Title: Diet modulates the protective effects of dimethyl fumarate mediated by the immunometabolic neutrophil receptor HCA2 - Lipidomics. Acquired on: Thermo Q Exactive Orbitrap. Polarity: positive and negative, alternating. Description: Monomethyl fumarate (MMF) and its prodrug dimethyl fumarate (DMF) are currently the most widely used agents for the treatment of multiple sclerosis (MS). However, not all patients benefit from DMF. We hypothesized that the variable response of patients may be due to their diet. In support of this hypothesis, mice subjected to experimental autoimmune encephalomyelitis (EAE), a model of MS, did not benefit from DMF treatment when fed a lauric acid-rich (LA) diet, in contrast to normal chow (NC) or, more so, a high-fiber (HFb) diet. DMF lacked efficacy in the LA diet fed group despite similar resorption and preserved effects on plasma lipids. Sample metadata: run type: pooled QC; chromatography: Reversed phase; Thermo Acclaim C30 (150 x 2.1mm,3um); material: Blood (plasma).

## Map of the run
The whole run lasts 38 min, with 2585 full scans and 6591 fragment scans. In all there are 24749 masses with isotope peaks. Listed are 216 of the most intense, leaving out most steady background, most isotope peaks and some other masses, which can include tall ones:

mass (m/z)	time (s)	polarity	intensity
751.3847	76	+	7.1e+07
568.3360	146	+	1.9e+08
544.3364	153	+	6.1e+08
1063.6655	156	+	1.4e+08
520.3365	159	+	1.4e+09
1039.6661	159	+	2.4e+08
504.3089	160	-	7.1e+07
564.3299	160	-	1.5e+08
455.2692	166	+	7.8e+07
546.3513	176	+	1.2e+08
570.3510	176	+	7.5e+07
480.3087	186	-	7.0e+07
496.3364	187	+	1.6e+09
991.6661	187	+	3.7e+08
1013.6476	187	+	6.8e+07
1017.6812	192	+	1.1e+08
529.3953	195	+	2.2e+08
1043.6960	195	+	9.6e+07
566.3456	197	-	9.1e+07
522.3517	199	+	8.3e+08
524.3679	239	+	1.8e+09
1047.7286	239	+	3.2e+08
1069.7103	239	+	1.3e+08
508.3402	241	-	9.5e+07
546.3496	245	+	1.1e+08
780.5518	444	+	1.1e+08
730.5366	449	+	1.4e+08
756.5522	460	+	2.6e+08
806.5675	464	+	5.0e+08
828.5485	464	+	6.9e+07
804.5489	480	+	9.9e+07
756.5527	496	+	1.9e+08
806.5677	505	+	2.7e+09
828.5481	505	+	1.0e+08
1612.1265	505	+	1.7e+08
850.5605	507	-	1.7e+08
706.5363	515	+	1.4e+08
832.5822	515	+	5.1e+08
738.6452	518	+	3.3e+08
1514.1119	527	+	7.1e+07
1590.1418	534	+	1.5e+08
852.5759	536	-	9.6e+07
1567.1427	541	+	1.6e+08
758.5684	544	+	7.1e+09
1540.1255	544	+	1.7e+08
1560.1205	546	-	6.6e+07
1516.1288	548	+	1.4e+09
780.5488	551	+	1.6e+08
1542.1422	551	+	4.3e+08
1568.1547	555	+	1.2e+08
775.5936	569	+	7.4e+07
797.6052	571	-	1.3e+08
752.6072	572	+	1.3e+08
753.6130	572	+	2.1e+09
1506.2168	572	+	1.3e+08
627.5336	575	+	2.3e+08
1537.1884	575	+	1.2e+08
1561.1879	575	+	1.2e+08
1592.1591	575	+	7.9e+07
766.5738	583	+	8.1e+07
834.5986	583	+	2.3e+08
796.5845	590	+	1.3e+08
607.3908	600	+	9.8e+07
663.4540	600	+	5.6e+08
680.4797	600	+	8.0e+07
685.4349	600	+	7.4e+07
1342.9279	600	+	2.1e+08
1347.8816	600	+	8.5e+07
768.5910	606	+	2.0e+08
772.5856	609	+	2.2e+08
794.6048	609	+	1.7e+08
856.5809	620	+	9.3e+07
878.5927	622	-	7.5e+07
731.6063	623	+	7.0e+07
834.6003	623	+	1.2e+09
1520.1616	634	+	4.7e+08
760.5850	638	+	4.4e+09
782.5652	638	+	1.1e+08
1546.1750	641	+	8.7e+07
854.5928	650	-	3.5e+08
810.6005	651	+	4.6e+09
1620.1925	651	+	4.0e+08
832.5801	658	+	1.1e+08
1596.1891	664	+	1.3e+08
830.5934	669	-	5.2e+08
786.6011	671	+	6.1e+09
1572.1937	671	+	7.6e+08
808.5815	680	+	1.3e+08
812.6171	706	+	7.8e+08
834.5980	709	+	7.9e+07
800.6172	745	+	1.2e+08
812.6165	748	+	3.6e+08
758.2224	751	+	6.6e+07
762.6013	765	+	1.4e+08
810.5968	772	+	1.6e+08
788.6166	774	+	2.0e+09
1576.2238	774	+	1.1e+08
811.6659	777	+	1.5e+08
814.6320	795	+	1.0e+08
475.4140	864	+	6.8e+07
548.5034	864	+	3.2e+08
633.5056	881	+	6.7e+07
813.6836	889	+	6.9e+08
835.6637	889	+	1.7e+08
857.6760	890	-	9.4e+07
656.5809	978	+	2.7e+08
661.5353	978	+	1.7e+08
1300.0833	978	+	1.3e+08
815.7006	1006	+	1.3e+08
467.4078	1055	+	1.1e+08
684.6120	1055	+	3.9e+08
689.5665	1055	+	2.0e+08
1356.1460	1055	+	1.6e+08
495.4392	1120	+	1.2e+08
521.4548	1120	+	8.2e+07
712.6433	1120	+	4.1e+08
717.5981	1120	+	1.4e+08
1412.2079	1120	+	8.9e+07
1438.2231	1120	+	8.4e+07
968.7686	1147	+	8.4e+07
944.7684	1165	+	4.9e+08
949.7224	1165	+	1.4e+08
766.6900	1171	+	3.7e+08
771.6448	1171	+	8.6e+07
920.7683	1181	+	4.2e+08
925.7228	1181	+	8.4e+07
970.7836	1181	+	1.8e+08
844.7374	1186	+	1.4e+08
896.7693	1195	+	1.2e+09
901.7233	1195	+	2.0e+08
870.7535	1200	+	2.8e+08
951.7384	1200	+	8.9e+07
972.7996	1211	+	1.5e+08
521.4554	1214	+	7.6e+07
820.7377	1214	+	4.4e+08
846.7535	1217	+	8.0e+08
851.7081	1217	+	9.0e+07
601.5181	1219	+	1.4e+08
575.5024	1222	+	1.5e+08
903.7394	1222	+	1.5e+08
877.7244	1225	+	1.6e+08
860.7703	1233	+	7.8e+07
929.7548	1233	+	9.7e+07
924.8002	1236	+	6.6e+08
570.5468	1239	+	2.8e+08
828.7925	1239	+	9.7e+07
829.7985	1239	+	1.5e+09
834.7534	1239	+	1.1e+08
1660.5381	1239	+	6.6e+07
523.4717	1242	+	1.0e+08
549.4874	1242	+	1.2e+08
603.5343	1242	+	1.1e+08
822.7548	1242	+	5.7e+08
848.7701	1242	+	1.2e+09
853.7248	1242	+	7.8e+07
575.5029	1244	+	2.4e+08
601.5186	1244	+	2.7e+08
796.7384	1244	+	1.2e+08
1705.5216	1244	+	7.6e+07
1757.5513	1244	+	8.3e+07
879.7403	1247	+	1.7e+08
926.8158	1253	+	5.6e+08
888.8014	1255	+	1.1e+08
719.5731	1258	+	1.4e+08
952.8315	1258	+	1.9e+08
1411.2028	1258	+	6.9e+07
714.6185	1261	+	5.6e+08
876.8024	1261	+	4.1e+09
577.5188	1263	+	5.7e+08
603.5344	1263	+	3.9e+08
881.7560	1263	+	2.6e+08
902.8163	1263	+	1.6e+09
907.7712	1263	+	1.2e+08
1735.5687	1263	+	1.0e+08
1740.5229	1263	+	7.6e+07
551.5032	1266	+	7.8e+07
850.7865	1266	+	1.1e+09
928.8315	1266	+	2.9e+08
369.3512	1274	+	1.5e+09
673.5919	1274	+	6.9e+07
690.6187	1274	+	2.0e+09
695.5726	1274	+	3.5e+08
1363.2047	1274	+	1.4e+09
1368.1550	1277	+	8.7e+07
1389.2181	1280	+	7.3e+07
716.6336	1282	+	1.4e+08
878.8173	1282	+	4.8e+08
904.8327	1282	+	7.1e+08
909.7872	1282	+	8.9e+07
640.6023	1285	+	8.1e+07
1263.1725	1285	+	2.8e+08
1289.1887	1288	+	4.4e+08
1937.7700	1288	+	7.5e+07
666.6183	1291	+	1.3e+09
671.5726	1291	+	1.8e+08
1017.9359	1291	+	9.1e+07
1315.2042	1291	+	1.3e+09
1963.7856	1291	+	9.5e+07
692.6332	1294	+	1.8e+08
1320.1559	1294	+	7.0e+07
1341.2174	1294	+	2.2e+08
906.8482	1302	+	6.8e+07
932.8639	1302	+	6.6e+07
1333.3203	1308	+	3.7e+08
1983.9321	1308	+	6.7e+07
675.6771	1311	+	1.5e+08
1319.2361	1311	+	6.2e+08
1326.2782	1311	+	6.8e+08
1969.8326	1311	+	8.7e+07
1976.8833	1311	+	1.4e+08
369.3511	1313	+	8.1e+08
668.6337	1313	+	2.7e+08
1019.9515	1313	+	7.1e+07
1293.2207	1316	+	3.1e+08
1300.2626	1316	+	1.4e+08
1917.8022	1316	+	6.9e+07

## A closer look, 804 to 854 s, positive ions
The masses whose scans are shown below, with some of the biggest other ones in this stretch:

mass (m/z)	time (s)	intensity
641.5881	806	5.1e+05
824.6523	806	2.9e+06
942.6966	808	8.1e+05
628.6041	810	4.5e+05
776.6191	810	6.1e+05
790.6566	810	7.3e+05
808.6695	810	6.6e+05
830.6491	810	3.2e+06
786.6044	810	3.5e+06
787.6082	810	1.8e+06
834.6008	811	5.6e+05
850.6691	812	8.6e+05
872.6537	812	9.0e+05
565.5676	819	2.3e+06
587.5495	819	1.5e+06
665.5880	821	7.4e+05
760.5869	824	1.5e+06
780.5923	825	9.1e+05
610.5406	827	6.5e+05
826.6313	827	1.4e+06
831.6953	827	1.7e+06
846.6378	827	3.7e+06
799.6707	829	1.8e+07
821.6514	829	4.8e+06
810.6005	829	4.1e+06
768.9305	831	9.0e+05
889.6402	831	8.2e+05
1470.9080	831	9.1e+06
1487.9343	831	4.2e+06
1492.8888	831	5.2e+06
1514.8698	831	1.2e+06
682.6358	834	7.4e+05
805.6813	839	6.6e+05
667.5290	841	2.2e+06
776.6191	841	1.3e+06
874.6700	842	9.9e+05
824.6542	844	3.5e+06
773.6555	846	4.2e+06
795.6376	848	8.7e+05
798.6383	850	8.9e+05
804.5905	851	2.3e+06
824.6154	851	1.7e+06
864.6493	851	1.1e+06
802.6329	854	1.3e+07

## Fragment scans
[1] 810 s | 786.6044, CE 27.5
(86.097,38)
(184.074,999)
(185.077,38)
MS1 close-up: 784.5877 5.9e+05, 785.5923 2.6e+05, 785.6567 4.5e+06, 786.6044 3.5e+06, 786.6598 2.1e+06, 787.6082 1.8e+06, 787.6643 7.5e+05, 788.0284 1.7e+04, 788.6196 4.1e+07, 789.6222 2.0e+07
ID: [M+H]+ of PC 36:2, C44H84NO8P (rule-based lipid annotation).
Assigned peaks: 184.074 C5H15NO4P+

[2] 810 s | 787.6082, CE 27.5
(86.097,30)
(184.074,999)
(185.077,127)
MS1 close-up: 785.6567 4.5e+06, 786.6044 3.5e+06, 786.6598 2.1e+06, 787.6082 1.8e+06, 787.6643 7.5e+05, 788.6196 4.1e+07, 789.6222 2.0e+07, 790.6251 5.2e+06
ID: Ion formula C44H85NO8P+; adduct and structure open. Class: Glycerophospholipids. What was isolated is the M+1 isotope of that ion.

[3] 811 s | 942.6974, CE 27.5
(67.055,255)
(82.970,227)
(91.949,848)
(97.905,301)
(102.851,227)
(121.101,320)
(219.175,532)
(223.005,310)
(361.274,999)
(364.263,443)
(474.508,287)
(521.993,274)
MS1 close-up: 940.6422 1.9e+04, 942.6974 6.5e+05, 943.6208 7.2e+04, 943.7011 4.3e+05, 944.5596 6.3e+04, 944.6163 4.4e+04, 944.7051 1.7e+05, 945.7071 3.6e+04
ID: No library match. Formula: undetermined. By mass alone: 121.101 C9H13+, 67.055 C5H7+.

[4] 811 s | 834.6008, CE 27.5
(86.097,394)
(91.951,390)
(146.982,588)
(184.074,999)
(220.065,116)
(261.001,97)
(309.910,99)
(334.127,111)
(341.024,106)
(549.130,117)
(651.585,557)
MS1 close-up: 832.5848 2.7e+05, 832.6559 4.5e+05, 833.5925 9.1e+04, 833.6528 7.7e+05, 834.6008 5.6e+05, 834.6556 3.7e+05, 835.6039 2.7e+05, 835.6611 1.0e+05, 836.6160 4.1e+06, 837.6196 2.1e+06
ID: Ion formula probably C46H86NNaO8P+. This ion alone may not settle the call.
Assigned peaks: 86.097 C5H12N+; 146.982 C2H5NaO4P+

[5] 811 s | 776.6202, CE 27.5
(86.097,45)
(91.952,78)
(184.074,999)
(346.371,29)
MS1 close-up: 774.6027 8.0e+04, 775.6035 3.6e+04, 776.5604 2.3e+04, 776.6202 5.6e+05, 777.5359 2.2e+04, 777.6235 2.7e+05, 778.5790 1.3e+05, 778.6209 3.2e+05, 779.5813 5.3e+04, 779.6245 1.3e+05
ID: Likely formula C43H86NO8P ([M+H]+, ion C43H87NO8P+). This scan alone may not settle the call.
Assigned peaks: 86.097 C5H12N+; 184.074 C5H15NO4P+

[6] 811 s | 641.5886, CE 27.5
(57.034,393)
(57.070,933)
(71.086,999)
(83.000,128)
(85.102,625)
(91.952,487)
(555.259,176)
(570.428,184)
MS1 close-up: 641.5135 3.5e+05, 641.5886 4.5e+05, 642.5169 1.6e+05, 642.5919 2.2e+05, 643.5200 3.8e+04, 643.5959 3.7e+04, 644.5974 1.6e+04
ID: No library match. Ranked ion formulas (unconfirmed): C43H77O3+ 0.49. By mass alone: 85.102 C6H13+, 71.086 C5H11+, 57.070 C4H9+, 57.034 C3H5O+.

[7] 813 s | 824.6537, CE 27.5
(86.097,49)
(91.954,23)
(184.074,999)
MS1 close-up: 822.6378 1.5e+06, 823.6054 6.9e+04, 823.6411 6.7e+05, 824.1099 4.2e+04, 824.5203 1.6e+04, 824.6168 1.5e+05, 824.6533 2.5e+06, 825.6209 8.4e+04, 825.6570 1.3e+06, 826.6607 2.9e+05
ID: Lipid: PC O-40:4 (C48H90NO7P, [M+H]+). Sum composition; the individual chains are not resolved.
Assigned peaks: 86.097 C5H12N+; 184.074 C5H15NO4P+

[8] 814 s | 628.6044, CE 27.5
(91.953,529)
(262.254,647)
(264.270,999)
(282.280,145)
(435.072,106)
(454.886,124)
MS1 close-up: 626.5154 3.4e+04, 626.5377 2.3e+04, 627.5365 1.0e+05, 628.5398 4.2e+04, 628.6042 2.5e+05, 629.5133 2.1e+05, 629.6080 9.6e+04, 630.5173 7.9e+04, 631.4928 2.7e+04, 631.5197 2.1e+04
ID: Cer 42:3;O2, C42H79NO3, [M+H-H2O]+; ceramide by its class-specific fragments. Sum composition; the individual chains are not resolved.
Assigned peaks: 262.254 C18H32N+; 264.270 C18H34N+; 282.280 C18H36NO+

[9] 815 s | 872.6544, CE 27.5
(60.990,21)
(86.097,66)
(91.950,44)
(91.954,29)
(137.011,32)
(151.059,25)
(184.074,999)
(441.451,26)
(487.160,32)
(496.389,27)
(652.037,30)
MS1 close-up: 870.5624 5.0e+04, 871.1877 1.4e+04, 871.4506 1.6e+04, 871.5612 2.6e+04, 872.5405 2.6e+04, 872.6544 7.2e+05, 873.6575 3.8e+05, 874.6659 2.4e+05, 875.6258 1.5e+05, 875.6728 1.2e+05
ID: ether phosphatidylcholine; PC O-44:8; C52H90NO7P; [M+H]+. Only the total of carbons and double bonds is known.
Assigned peaks: 86.097 C5H12N+; 184.074 C5H15NO4P+

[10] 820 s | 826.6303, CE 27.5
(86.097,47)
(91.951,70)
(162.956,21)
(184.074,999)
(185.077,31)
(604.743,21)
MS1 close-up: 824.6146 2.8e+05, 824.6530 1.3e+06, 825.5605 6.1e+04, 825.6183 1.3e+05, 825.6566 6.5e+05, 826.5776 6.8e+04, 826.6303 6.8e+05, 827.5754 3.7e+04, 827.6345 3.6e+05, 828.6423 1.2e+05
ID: The ion is best explained as C47H89NO8P+.
Assigned peaks: 86.097 C5H12N+; 184.074 C5H15NO4P+

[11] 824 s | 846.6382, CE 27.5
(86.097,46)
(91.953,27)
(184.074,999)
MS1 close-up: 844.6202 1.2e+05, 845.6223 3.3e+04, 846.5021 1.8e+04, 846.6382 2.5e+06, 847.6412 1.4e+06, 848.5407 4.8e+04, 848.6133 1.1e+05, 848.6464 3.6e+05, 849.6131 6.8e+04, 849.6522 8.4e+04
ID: [M+H]+ of PC O-42:7, C50H88NO7P (rule-based lipid annotation). Sum composition; the individual chains are not resolved.
Assigned peaks: 86.097 C5H12N+; 184.074 C5H15NO4P+

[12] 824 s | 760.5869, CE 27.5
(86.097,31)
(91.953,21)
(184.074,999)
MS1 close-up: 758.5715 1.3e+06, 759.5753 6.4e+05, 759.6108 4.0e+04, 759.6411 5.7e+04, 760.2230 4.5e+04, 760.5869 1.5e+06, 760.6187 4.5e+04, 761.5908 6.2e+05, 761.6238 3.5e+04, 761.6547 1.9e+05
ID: [M+H]+ of PC 34:1, C42H82NO8P (rule-based lipid annotation). Only the total of carbons and double bonds is known.
Assigned peaks: 184.074 C5H15NO4P+

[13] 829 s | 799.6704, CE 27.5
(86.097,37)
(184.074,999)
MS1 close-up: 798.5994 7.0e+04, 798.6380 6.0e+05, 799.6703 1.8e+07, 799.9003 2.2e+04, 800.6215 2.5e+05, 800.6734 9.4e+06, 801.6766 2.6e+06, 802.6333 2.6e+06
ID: [M+H]+ of SM 41:2;O2, C46H91N2O6P.
Assigned peaks: 184.074 C5H15NO4P+

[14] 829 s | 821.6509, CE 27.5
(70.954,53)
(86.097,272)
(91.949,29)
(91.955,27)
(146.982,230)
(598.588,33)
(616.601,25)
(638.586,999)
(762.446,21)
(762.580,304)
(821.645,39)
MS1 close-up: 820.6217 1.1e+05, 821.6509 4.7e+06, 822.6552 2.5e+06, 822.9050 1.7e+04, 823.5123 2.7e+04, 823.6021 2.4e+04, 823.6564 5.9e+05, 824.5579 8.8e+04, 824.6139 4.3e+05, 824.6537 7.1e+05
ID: Appears at about the same time as scan 13, and together they fit one molecule, C46H91N2O6P, as [M+H]+ there and [M+Na]+ here. [M+Na]+ of SM 41:2;O2, C46H91N2O6P.
Assigned peaks: 86.097 C5H12N+; 146.982 C2H5NaO4P+; 762.580 C43H82NNaO6P+ loss of C3H9N; 821.645 C46H91N2NaO6P+ (precursor)

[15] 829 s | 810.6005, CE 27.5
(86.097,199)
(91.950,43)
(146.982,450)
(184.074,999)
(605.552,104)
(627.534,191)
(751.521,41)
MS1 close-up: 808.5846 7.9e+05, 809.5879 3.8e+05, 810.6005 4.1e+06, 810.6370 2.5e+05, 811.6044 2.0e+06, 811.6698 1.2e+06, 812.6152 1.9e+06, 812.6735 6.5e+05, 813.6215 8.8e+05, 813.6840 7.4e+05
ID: Ion formula C44H86NNaO8P+; adduct and structure open. Class: Glycerophospholipids.
Assigned peaks: 86.097 C5H12N+; 146.982 C2H5NaO4P+; 751.521 C41H77NaO8P+ loss of C3H9N

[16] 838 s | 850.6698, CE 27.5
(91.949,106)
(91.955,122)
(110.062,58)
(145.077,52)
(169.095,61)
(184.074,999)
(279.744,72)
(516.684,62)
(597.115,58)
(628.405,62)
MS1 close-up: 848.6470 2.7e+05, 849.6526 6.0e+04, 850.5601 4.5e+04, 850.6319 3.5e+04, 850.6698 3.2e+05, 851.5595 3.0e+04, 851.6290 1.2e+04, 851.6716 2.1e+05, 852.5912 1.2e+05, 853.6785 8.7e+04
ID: Level 3: PC O-42:5 | C50H92NO7P | [M+H]+.
Assigned peaks: 184.074 C5H15NO4P+

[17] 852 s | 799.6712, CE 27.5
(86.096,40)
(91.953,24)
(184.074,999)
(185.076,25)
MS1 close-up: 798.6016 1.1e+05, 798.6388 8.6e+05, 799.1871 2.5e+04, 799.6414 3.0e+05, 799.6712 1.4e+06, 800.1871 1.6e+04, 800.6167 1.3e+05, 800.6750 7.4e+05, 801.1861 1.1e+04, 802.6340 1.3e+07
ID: Fragments are those of a sphingomyelin. Mass fits SM 41:2;O2, C46H91N2O6P, as [M+H]+.
Assigned peaks: 86.096 C5H12N+; 184.074 C5H15NO4P+

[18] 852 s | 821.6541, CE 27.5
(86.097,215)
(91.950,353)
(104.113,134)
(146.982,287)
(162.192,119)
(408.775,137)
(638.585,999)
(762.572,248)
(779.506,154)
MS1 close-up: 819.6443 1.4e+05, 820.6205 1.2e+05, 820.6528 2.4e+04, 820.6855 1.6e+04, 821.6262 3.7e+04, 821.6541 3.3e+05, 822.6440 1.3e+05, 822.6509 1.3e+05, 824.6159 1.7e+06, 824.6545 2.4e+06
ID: This mass peaks at the same time as that of scan 13, and the two masses fit one molecule, C46H91N2O6P, as [M+H]+ there and [M+Na]+ here. [M+Na]+ of SM 41:2;O2, C46H91N2O6P.
Assigned peaks: 86.097 C5H12N+

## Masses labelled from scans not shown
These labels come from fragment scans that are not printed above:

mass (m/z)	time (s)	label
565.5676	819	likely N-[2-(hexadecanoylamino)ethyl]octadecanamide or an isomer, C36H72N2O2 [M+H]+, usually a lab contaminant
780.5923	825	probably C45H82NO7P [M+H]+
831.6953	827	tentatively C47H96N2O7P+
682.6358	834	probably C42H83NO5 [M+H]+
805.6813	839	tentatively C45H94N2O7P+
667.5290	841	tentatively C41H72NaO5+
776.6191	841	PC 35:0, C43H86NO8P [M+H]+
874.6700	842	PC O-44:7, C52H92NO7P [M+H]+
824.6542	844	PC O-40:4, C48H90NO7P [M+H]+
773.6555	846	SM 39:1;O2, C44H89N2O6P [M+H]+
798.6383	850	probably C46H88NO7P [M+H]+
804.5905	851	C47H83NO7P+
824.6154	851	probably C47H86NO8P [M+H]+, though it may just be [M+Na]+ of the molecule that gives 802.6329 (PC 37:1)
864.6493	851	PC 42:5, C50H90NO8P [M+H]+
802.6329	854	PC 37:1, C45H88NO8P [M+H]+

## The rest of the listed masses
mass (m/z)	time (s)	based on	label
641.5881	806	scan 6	not assigned
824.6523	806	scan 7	PC O-40:4, C48H90NO7P [M+H]+
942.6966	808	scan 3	not assigned
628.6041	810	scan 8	Cer 42:3;O2, C42H79NO3 [M+H-H2O]+
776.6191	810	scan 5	probably C43H86NO8P [M+H]+
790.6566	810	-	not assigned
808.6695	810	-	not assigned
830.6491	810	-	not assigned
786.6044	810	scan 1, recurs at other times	PC 36:2, C44H84NO8P [M+H]+ (perhaps background, or a peak's tail)
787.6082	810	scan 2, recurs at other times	perhaps an isotope peak of C44H85NO8P+ (perhaps background, or a peak's tail)
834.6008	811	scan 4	tentatively C46H86NNaO8P+
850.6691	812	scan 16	PC O-42:5, C50H92NO7P [M+H]+
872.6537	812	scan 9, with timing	PC O-44:8, C52H90NO7P [M+H]+, though it may just be [M+Na]+ of the molecule that gives 850.6691 (PC O-42:5)
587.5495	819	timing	probably [M+Na]+ of the molecule that gives 565.5676 (likely N-[2-(hexadecanoylamino)ethyl]octadecanamide or an isomer), usually a lab contaminant
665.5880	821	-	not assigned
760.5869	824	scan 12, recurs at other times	PC 34:1, C42H82NO8P [M+H]+ (perhaps background, or a peak's tail)
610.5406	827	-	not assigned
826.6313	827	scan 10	C47H89NO8P+
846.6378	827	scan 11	PC O-42:7, C50H88NO7P [M+H]+
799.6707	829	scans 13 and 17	SM 41:2;O2, C46H91N2O6P [M+H]+
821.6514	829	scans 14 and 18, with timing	probably [M+Na]+ of the molecule that gives 799.6707 (SM 41:2;O2)
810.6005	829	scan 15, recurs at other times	C44H86NNaO8P+ (perhaps background, or a peak's tail)
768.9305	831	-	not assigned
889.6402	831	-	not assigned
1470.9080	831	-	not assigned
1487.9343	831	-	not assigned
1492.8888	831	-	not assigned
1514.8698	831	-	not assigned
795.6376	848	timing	probably [M+Na]+ of the molecule that gives 773.6555 (SM 39:1;O2)

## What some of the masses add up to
- At 819 s, 2 masses probably come from one molecule, likely N-[2-(hexadecanoylamino)ethyl]octadecanamide or an isomer (C36H72N2O2), usually a lab contaminant: 565.5676 [M+H]+ and 587.5495 [M+Na]+.
- At 829 s, 2 masses probably come from one molecule, SM 41:2;O2 (C46H91N2O6P): 799.6707 [M+H]+ and 821.6514 [M+Na]+.
- At 846 s, 2 masses probably come from one molecule, SM 39:1;O2 (C44H89N2O6P): 773.6555 [M+H]+ and 795.6376 [M+Na]+.